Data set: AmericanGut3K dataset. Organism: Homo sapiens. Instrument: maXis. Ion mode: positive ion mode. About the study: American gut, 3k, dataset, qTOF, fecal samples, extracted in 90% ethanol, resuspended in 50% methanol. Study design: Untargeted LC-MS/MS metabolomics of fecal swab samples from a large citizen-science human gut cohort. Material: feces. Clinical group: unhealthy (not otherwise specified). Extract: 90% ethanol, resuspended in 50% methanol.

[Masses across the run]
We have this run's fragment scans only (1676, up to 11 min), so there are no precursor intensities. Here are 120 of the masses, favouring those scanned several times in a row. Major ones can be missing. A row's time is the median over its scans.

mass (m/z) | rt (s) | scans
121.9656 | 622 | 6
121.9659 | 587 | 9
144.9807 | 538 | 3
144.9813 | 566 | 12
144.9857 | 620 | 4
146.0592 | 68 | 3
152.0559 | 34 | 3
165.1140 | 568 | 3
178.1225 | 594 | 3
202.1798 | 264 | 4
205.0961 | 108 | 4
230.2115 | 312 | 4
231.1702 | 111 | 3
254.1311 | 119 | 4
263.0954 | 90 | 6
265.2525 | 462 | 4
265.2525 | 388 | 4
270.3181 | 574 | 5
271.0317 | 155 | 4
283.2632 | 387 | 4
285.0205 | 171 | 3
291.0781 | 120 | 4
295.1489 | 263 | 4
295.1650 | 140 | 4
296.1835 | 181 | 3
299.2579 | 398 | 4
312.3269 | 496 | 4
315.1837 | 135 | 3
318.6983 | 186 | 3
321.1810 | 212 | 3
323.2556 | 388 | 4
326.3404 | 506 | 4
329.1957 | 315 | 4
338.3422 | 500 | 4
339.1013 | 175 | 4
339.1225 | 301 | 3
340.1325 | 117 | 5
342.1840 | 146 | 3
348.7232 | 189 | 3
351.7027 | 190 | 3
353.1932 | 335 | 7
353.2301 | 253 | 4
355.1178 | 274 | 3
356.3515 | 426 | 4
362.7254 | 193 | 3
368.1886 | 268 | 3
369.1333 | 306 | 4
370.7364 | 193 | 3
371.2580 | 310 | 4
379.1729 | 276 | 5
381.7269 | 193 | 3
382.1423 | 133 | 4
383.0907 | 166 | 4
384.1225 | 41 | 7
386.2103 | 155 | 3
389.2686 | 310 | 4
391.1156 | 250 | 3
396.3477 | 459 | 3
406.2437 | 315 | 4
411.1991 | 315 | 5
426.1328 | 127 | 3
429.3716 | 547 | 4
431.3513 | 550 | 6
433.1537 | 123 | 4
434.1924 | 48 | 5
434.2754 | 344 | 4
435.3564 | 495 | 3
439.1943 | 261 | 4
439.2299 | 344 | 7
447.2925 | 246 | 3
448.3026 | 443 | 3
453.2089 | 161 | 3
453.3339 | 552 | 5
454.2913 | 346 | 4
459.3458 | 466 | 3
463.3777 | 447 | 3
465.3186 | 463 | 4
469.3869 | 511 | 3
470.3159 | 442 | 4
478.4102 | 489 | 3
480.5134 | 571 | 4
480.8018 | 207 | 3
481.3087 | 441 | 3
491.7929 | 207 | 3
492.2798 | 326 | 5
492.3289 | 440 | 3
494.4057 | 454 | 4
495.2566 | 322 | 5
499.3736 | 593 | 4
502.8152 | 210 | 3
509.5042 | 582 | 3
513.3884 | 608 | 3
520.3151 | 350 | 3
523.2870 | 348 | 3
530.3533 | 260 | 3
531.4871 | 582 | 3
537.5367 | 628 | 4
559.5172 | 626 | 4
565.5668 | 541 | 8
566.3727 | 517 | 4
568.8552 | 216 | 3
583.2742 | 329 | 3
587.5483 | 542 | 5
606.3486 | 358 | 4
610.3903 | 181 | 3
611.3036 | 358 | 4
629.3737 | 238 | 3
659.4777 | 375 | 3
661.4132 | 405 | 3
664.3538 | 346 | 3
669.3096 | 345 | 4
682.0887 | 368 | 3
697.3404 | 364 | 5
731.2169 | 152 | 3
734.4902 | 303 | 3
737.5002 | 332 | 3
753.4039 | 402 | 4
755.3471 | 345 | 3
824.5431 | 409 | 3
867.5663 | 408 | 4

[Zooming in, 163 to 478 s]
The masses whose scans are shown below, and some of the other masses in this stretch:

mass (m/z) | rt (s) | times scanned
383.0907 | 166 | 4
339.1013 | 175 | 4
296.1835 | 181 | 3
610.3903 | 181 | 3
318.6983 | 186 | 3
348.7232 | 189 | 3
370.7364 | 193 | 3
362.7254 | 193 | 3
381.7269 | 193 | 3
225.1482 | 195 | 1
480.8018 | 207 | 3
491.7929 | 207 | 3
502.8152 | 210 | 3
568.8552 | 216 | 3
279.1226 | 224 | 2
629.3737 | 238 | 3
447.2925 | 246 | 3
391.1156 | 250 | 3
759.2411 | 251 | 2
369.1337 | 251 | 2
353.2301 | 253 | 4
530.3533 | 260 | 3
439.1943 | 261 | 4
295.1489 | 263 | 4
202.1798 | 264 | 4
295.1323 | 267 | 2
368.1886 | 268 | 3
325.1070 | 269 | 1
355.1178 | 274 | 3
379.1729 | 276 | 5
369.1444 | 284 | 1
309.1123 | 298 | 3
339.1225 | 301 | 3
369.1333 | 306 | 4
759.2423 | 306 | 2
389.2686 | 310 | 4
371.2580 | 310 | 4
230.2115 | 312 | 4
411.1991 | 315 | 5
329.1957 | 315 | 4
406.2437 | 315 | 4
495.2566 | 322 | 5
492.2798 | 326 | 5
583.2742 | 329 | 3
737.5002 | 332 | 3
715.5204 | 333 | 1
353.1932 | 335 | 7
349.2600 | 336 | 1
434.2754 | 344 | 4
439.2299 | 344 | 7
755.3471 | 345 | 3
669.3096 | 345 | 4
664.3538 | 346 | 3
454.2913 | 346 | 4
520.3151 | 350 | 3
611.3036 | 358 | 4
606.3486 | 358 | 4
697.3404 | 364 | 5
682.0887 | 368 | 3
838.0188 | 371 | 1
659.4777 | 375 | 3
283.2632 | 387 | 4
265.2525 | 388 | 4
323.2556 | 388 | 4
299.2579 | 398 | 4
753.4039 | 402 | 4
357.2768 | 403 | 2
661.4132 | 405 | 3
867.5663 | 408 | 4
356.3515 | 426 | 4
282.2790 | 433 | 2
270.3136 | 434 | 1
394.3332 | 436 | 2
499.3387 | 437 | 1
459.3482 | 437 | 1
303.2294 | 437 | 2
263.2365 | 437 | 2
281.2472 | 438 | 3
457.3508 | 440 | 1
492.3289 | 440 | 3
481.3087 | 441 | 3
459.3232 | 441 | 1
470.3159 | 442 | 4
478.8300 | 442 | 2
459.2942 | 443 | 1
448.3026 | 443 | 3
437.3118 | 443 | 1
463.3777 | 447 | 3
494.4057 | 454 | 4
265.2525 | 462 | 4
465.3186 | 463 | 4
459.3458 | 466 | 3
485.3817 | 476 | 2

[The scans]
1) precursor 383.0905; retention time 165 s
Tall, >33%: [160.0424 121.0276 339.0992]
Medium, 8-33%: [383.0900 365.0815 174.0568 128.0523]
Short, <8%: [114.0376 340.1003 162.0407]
Ion C16H19N2O7S+, likely [M+H]+ of C16H18N2O7S; structure open. Likely class: Carboxylic acids and derivatives.
Peak formulas, by exact mass: 114.0376: C5H8NS+ | 121.0276: C7H5O2+ | 128.0523: C6H10NS+ | 160.0424: C6H10NO2S+ | 174.0568: C7H12NO2S+ | 339.0992: C15H19N2O5S+ | 365.0815: C16H17N2O6S+ | 383.0900: C16H19N2O7S+ precursor
Structure candidates for C16H18N2O7S [M+H]+, most likely first: CC1(C)SC(C(NC(=O)C(=O)c2ccc(O)cc2)C(=O)O)NC1C(=O)O (in silico): 22% | none of these: 78%

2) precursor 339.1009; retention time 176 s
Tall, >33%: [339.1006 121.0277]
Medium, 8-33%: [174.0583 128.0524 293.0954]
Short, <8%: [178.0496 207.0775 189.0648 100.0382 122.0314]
Ion C15H19N2O5S+, likely [M+H]+ of C15H18N2O5S; structure open. Likely class: Carboxylic acids and derivatives.
Peak formulas, by exact mass: 100.0382: C4H6NO2+ | 121.0277: C7H5O2+ | 128.0524: C6H10NS+ | 174.0583: C7H12NO2S+ | 178.0496: C9H8NO3+ | 189.0648: C10H9N2O2+ | 293.0954: C14H17N2O3S+ | 339.1006: C15H19N2O5S+ precursor
Structure candidates for C15H18N2O5S [M+H]+, most likely first: CC1(C)SC(CNC(=O)C(=O)c2ccc(O)cc2)NC1C(=O)O (in silico): 12% | CC1(C)SC(C(C=O)NC(=O)c2ccccc2O)NC1C(=O)O (in silico): 4% | none of these: 84%

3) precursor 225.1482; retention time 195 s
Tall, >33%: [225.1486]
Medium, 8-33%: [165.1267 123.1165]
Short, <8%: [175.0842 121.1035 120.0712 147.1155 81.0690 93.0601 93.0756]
The ion is C13H21O3+.

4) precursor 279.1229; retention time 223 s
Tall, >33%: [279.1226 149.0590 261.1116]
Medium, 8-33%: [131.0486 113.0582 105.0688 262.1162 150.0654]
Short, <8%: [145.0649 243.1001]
Ion C15H19O5+, likely [M+H]+ of C15H18O5; structure open.
Peak formulas, by exact mass: 105.0688: C8H9+ | 131.0486: C9H7O+ | 145.0649: C10H9O+ | 149.0590: C9H9O2+ | 243.1001: C15H15O3+ | 261.1116: C15H17O4+ | 279.1226: C15H19O5+ precursor
Structure candidates for C15H18O5 [M+H]+, most likely first: CC(CC(=O)CC(C)c1ccc(C(=O)O)cc1)C(=O)O (in silico): 15% | none of these: 85%

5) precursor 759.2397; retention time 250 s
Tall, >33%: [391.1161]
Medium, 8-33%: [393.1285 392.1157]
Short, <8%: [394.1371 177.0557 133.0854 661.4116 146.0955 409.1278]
The ion is C42H40NaO12+. Likely class: Diarylheptanoids.
Peak formulas, by exact mass: 392.1157: C28H17NaO+• | 409.1278: C23H21O7+

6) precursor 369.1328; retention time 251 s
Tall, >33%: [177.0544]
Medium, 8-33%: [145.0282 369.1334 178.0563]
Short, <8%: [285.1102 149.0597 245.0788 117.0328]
Neutral formula C21H20O6 ([M+H]+); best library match curcumin, SMILES COc1cc(C=CC(=O)CC(=O)C=Cc2ccc(O)c(OC)c2)ccc1O. The spectrum does not separate it from COc1cc(C=CC(=O)C=C(O)C=Cc2ccc(O)c(OC)c2)ccc1O. Compound class: Phenylpropanoids and polyketides > Diarylheptanoids.
Peak formulas, by exact mass: 145.0282: C9H5O2+ | 177.0544: C10H9O3+ | 245.0788: C14H13O4+ | 285.1102: C17H17O4+ | 369.1334: C21H21O6+ precursor

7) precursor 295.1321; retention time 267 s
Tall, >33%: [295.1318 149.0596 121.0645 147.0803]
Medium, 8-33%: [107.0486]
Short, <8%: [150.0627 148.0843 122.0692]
The ion is C19H19O3+.
Peak formulas, by exact mass: 107.0486: C7H7O+ | 121.0645: C8H9O+ | 147.0803: C10H11O+ | 149.0596: C9H9O2+ | 295.1318: C19H19O3+ precursor

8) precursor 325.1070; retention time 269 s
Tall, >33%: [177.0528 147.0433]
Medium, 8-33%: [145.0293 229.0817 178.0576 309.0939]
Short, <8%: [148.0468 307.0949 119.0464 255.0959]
Ion C19H17O5+, likely [M+H]+ of C19H16O5; structure open. Some main peaks are unassigned, so the spectrum may be mixed.

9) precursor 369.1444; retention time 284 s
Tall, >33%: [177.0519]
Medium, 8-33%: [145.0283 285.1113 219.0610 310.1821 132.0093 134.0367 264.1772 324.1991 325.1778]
Ion formula probably C20H21N2O5+.

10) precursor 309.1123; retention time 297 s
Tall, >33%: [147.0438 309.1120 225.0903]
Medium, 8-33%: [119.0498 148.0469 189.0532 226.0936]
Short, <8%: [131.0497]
[M+H]+ of Bisdemethoxycurcumin (C19H16O4); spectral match. O=C(C=Cc1ccc(O)cc1)CC(=O)C=Cc1ccc(O)cc1 The spectrum does not separate it from 5-hydroxy-1,7-bis(4-hydroxyphenyl)hepta-1,4,6-trien-3-one (O=C(C=Cc1ccc(O)cc1)C=C(O)C=Cc1ccc(O)cc1). Class: Phenylpropanoids and polyketides > Diarylheptanoids.
Peak formulas, by exact mass: 119.0498: C8H7O+ | 131.0497: C9H7O+ | 147.0438: C9H7O2+ | 189.0532: C11H9O3+ | 225.0903: C15H13O2+ | 309.1120: C19H17O4+ precursor

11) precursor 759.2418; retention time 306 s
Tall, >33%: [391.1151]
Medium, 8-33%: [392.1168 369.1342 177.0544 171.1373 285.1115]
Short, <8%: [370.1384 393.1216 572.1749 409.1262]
The ion is C42H40NaO12+. Likely class: Diarylheptanoids.
Peak formulas, by exact mass: 171.1373: C10H19O2+ | 177.0544: C10H9O3+ | 285.1115: C17H17O4+

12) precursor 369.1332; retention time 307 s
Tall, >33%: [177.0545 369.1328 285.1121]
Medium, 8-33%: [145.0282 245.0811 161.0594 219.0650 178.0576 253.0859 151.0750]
Level 2: curcumin | C21H20O6 | [M+H]+ | COc1cc(C=CC(=O)CC(=O)C=Cc2ccc(O)c(OC)c2)ccc1O Could also be COc1ccc(C=CC(=O)CC(=O)C=Cc2cccc(O)c2OC)cc1O. Compound class: Phenylpropanoids and polyketides / Diarylheptanoids.
Peak formulas, by exact mass: 145.0282: C9H5O2+ | 151.0750: C9H11O2+ | 161.0594: C10H9O2+ | 177.0545: C10H9O3+ | 219.0650: C12H11O4+ | 245.0811: C14H13O4+ | 253.0859: C16H13O3+ | 285.1121: C17H17O4+ | 369.1328: C21H21O6+ precursor

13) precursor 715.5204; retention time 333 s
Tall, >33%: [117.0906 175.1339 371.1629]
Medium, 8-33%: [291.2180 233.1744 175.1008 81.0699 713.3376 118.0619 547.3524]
Ion formula probably C36H75O13+.
Peak formulas, by exact mass: 81.0699: C6H9+ | 117.0906: C6H13O2+ | 233.1744: C12H25O4+
Structure candidates for C36H74O13 [M+H]+, most likely first: PPG (12), CC(O)COC(C)COC(C)COC(C)COC(C)COC(C)COC(C)COC(C)COC(C)COC(C)COC(C)COC(C)CO: 22% | OCCCOCCCOCCCOCCCOCCCOCCCOCCCOCCCOCCCOCCCOCCCOCCCO: 10% | COCCOCCCOCCCOCCCOCCCOCCCOCCCOCCCOCCCOCCCOCCCOCCCO: 6% | none of these: 62%

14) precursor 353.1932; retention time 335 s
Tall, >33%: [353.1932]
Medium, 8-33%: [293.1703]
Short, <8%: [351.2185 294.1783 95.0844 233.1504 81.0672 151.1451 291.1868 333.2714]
The ion is C17H30NaO6+. This scan alone may not settle the call.
Peak formulas, by exact mass: 95.0844: C7H11+ | 233.1504: C13H22NaO2+ | 293.1703: C15H26NaO4+ | 353.1932: C17H30NaO6+ precursor

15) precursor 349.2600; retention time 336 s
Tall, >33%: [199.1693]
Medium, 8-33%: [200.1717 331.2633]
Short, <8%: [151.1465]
Ion formula probably C18H37O6+. May be an in-source fragment.
Peak formulas, by exact mass: 199.1693: C12H23O2+

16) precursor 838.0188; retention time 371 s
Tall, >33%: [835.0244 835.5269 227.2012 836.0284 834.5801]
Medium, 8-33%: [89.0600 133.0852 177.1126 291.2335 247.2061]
Low-mass fragments fit 89.0600 C4H9O2+. Possible markers: 89.0600 (polyethylene glycol unit).

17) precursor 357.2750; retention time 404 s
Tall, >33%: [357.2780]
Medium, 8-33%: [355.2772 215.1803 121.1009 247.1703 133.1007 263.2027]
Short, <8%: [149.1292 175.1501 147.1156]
Low-mass fragments fit 133.1007 C10H13+, 121.1009 C9H13+.

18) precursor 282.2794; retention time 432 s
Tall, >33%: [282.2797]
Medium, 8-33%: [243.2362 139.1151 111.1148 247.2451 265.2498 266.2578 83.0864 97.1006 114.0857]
Ion formula probably C18H36NO+. This scan alone may not settle the call.

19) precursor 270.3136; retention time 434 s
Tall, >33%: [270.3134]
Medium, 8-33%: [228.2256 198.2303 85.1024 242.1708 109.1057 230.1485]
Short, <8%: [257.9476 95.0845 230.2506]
Ion formula probably C18H40N+. This scan alone may not settle the call.

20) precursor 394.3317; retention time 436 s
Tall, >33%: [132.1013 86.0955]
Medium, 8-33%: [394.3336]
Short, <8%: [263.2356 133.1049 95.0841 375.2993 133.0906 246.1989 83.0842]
Ion C24H44NO3+, likely [M+H]+ of C24H43NO3; structure open. Likely class: Carboxylic acids and derivatives. This scan alone may not settle the call.
Peak formulas, by exact mass: 86.0955: C5H12N+ | 132.1013: C6H14NO2+ | 263.2356: C18H31O+ | 394.3336: C24H44NO3+ precursor

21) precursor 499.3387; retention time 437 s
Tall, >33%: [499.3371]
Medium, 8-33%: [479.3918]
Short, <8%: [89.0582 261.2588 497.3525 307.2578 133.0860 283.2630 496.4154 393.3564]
Ion formula probably C29H48NaO5+. The call may need more than this one scan.

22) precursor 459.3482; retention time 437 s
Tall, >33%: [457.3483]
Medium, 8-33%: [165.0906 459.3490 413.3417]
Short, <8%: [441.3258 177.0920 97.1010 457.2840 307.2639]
Ion formula probably C29H47O4+. This scan alone may not settle the call. Some main peaks are unassigned, so the spectrum may be mixed.

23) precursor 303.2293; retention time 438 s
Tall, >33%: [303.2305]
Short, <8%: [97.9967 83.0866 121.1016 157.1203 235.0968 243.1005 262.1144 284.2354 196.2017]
Ion formula probably C18H32NaO2+. This scan alone may not settle the call.

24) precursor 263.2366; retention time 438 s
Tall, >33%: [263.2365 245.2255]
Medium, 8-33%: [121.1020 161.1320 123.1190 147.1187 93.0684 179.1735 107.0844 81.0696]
The ion is C18H31O+.

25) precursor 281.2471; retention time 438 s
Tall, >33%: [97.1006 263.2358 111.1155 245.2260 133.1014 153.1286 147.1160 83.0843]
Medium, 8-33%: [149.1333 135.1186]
Ion C18H33O2+, likely [M+H]+ of C18H32O2; structure open. Likely class: Fatty Acyls.
Peak formulas, by exact mass: 83.0843: C6H11+ | 97.1006: C7H13+ | 133.1014: C10H13+ | 147.1160: C11H15+ | 245.2260: C18H29+ | 263.2358: C18H31O+

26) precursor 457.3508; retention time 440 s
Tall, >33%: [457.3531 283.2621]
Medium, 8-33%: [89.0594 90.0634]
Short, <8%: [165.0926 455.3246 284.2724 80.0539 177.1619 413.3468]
Ion C26H49O6+, likely [M+H]+ of C26H48O6; structure open. This scan alone may not settle the call.
Peak formulas, by exact mass: 283.2621: C18H35O2+ | 457.3531: C26H49O6+ precursor

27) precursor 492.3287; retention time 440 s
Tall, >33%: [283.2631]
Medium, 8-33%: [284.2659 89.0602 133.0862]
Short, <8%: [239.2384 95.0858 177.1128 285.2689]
Ion formula probably C28H46NO6+. This scan alone may not settle the call.
Peak formulas, by exact mass: 95.0858: C7H11+ | 283.2631: C18H35O2+

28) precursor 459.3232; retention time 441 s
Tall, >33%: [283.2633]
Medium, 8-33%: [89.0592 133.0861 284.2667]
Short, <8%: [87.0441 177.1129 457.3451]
Ion formula probably C27H43N2O4+. This scan alone may not settle the call.
Peak formulas, by exact mass: 87.0441: C4H7O2+ | 283.2633: C18H35O2+

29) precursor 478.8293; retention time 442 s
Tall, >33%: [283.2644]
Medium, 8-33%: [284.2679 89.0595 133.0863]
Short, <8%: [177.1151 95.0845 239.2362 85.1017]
Low-mass fragments fit 133.0863 C6H13O3+, 95.0845 C7H11+, 89.0595 C4H9O2+. Possible markers: 89.0595 (polyethylene glycol unit).

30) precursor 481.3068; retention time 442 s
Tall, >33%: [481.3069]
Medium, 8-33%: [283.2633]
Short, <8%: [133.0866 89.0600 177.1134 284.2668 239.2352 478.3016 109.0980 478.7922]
Low-mass fragments fit 133.0866 C6H13O3+, 89.0600 C4H9O2+. Possible markers: 133.0866 (polyethylene glycol unit).

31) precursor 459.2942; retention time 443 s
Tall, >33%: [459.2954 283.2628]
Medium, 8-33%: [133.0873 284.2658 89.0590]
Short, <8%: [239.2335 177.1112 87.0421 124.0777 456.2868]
Ion formula probably C24H43O8+. This scan alone may not settle the call.
Peak formulas, by exact mass: 89.0590: C4H9O2+ | 283.2628: C18H35O2+

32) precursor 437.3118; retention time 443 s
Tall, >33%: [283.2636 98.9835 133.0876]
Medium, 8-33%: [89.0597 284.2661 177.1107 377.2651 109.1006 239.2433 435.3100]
Low-mass fragments fit 109.1006 C8H13+, 89.0597 C4H9O2+. Possible markers: 89.0597 (polyethylene glycol unit).

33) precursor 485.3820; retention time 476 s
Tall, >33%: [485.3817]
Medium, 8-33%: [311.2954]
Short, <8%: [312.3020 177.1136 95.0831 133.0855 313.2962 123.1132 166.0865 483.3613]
The ion is C28H53O6+.
Peak formulas, by exact mass: 311.2954: C20H39O2+ | 485.3817: C28H53O6+ precursor

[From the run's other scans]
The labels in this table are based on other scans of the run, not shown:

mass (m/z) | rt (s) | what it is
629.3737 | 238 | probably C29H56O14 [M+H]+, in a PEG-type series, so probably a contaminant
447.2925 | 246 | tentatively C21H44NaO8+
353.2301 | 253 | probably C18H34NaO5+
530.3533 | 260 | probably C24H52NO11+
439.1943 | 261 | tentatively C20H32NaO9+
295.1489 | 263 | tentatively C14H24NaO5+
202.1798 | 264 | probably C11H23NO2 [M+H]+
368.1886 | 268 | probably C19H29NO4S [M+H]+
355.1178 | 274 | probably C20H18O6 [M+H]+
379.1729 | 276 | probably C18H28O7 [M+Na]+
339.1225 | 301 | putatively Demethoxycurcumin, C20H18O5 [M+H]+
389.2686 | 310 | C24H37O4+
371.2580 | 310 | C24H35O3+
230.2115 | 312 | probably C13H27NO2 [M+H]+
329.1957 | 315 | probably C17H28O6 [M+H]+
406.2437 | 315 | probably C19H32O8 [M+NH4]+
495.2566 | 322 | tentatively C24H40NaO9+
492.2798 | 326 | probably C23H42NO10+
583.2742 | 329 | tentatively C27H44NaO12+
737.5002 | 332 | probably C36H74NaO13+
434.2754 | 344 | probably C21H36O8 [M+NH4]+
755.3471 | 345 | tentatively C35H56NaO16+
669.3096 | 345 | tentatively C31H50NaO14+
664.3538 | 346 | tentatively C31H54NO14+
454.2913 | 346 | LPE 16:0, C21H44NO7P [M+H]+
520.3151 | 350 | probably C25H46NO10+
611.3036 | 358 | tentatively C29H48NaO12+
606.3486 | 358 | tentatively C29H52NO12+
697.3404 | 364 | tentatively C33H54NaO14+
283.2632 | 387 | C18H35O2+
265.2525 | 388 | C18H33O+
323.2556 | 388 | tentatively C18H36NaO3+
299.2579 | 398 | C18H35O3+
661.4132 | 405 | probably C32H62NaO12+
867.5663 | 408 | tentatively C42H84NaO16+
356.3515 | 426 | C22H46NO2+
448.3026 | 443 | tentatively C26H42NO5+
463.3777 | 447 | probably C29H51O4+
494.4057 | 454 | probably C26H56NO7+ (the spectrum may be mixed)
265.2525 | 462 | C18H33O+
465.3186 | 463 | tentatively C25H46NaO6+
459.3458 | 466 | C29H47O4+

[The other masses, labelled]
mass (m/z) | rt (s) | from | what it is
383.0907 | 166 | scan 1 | probably C16H18N2O7S [M+H]+
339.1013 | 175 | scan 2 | probably C15H18N2O5S [M+H]+
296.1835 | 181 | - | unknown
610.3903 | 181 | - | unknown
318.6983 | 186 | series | likely an ethoxylated polymer, one of a series 44.026 Da apart in neutral mass
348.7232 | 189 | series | likely an ethoxylated polymer, one of a series 44.026 Da apart in neutral mass
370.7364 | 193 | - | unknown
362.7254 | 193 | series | likely an ethoxylated polymer, one of a series 44.026 Da apart in neutral mass
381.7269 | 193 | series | likely an ethoxylated polymer, one of a series 44.026 Da apart in neutral mass
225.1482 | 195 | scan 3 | probably C13H21O3+
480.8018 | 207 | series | likely an ethoxylated polymer, one of a series 44.026 Da apart in neutral mass
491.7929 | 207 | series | likely an ethoxylated polymer, one of a series 44.026 Da apart in neutral mass
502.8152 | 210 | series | likely an ethoxylated polymer, one of a series 44.026 Da apart in neutral mass
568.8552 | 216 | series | likely an ethoxylated polymer, one of a series 44.026 Da apart in neutral mass
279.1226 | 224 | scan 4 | probably C15H18O5 [M+H]+
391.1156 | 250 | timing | probably [M+Na]+ of the molecule that gives 369.1337 (putatively curcumin or an isomer)
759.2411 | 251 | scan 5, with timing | probably [2M+Na]+ of the molecule that gives 369.1337 (putatively curcumin or an isomer)
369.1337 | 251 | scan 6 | putatively curcumin or an isomer, C21H20O6 [M+H]+
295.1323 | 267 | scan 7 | C19H19O3+
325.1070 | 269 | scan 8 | probably C19H16O5 [M+H]+ (the spectrum may be mixed)
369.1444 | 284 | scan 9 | tentatively C20H21N2O5+
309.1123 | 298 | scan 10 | putatively Bisdemethoxycurcumin or an isomer, C19H16O4 [M+H]+
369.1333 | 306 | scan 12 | putatively curcumin or an isomer, C21H20O6 [M+H]+
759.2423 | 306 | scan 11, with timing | probably [2M+Na]+ of the molecule that gives 369.1333 (putatively curcumin or an isomer)
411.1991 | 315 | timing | probably [M+Na]+ of the molecule that gives 406.2437 (C19H32O8)
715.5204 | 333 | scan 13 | tentatively C36H75O13+
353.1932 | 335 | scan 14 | probably C17H30NaO6+
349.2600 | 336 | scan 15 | tentatively C18H37O6+
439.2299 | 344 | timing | probably [M+Na]+ of the molecule that gives 434.2754 (C21H36O8)
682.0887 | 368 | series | likely an ethoxylated polymer, one of a series 44.026 Da apart in neutral mass
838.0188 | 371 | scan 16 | unknown
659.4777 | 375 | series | likely an ethoxylated polymer, one of a series 44.026 Da apart in neutral mass
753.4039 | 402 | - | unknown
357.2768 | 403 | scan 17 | unknown
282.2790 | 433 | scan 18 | tentatively C18H36NO+
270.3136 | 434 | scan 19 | tentatively C18H40N+
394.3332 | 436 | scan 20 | probably C24H43NO3 [M+H]+
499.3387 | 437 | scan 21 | tentatively C29H48NaO5+
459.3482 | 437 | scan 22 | tentatively C29H47O4+ (the spectrum may be mixed)
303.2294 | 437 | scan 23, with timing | probably [M+Na]+ of the molecule that gives 281.2472 (C18H32O2)
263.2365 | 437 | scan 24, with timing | probably [M+H-H2O]+ of the molecule that gives 281.2472 (C18H32O2)
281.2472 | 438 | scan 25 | probably C18H32O2 [M+H]+
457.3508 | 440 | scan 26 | probably C26H48O6 [M+H]+
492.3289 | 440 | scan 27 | tentatively C28H46NO6+
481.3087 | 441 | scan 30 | unknown
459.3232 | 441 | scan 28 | tentatively C27H43N2O4+
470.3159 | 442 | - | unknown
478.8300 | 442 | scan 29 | unknown
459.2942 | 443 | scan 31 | tentatively C24H43O8+
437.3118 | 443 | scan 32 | unknown
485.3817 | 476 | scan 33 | C28H53O6+

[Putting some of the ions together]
- At 251 s, 3 masses probably come from one molecule, putatively curcumin or an isomer (C21H20O6): 369.1337 [M+H]+, 391.1156 [M+Na]+ and 759.2411 [2M+Na]+.
- At 306 s, 2 masses probably come from one molecule, putatively curcumin or an isomer (C21H20O6): 369.1333 [M+H]+ and 759.2423 [2M+Na]+.
- At 315 s, 2 masses probably come from one molecule, C19H32O8: 406.2437 [M+NH4]+ and 411.1991 [M+Na]+.
- At 344 s, 2 masses probably come from one molecule, C21H36O8: 434.2754 [M+NH4]+ and 439.2299 [M+Na]+.
- At 438 s, 3 masses probably come from one molecule, C18H32O2: 281.2472 [M+H]+, 303.2294 [M+Na]+ and 263.2365 [M+H-H2O]+.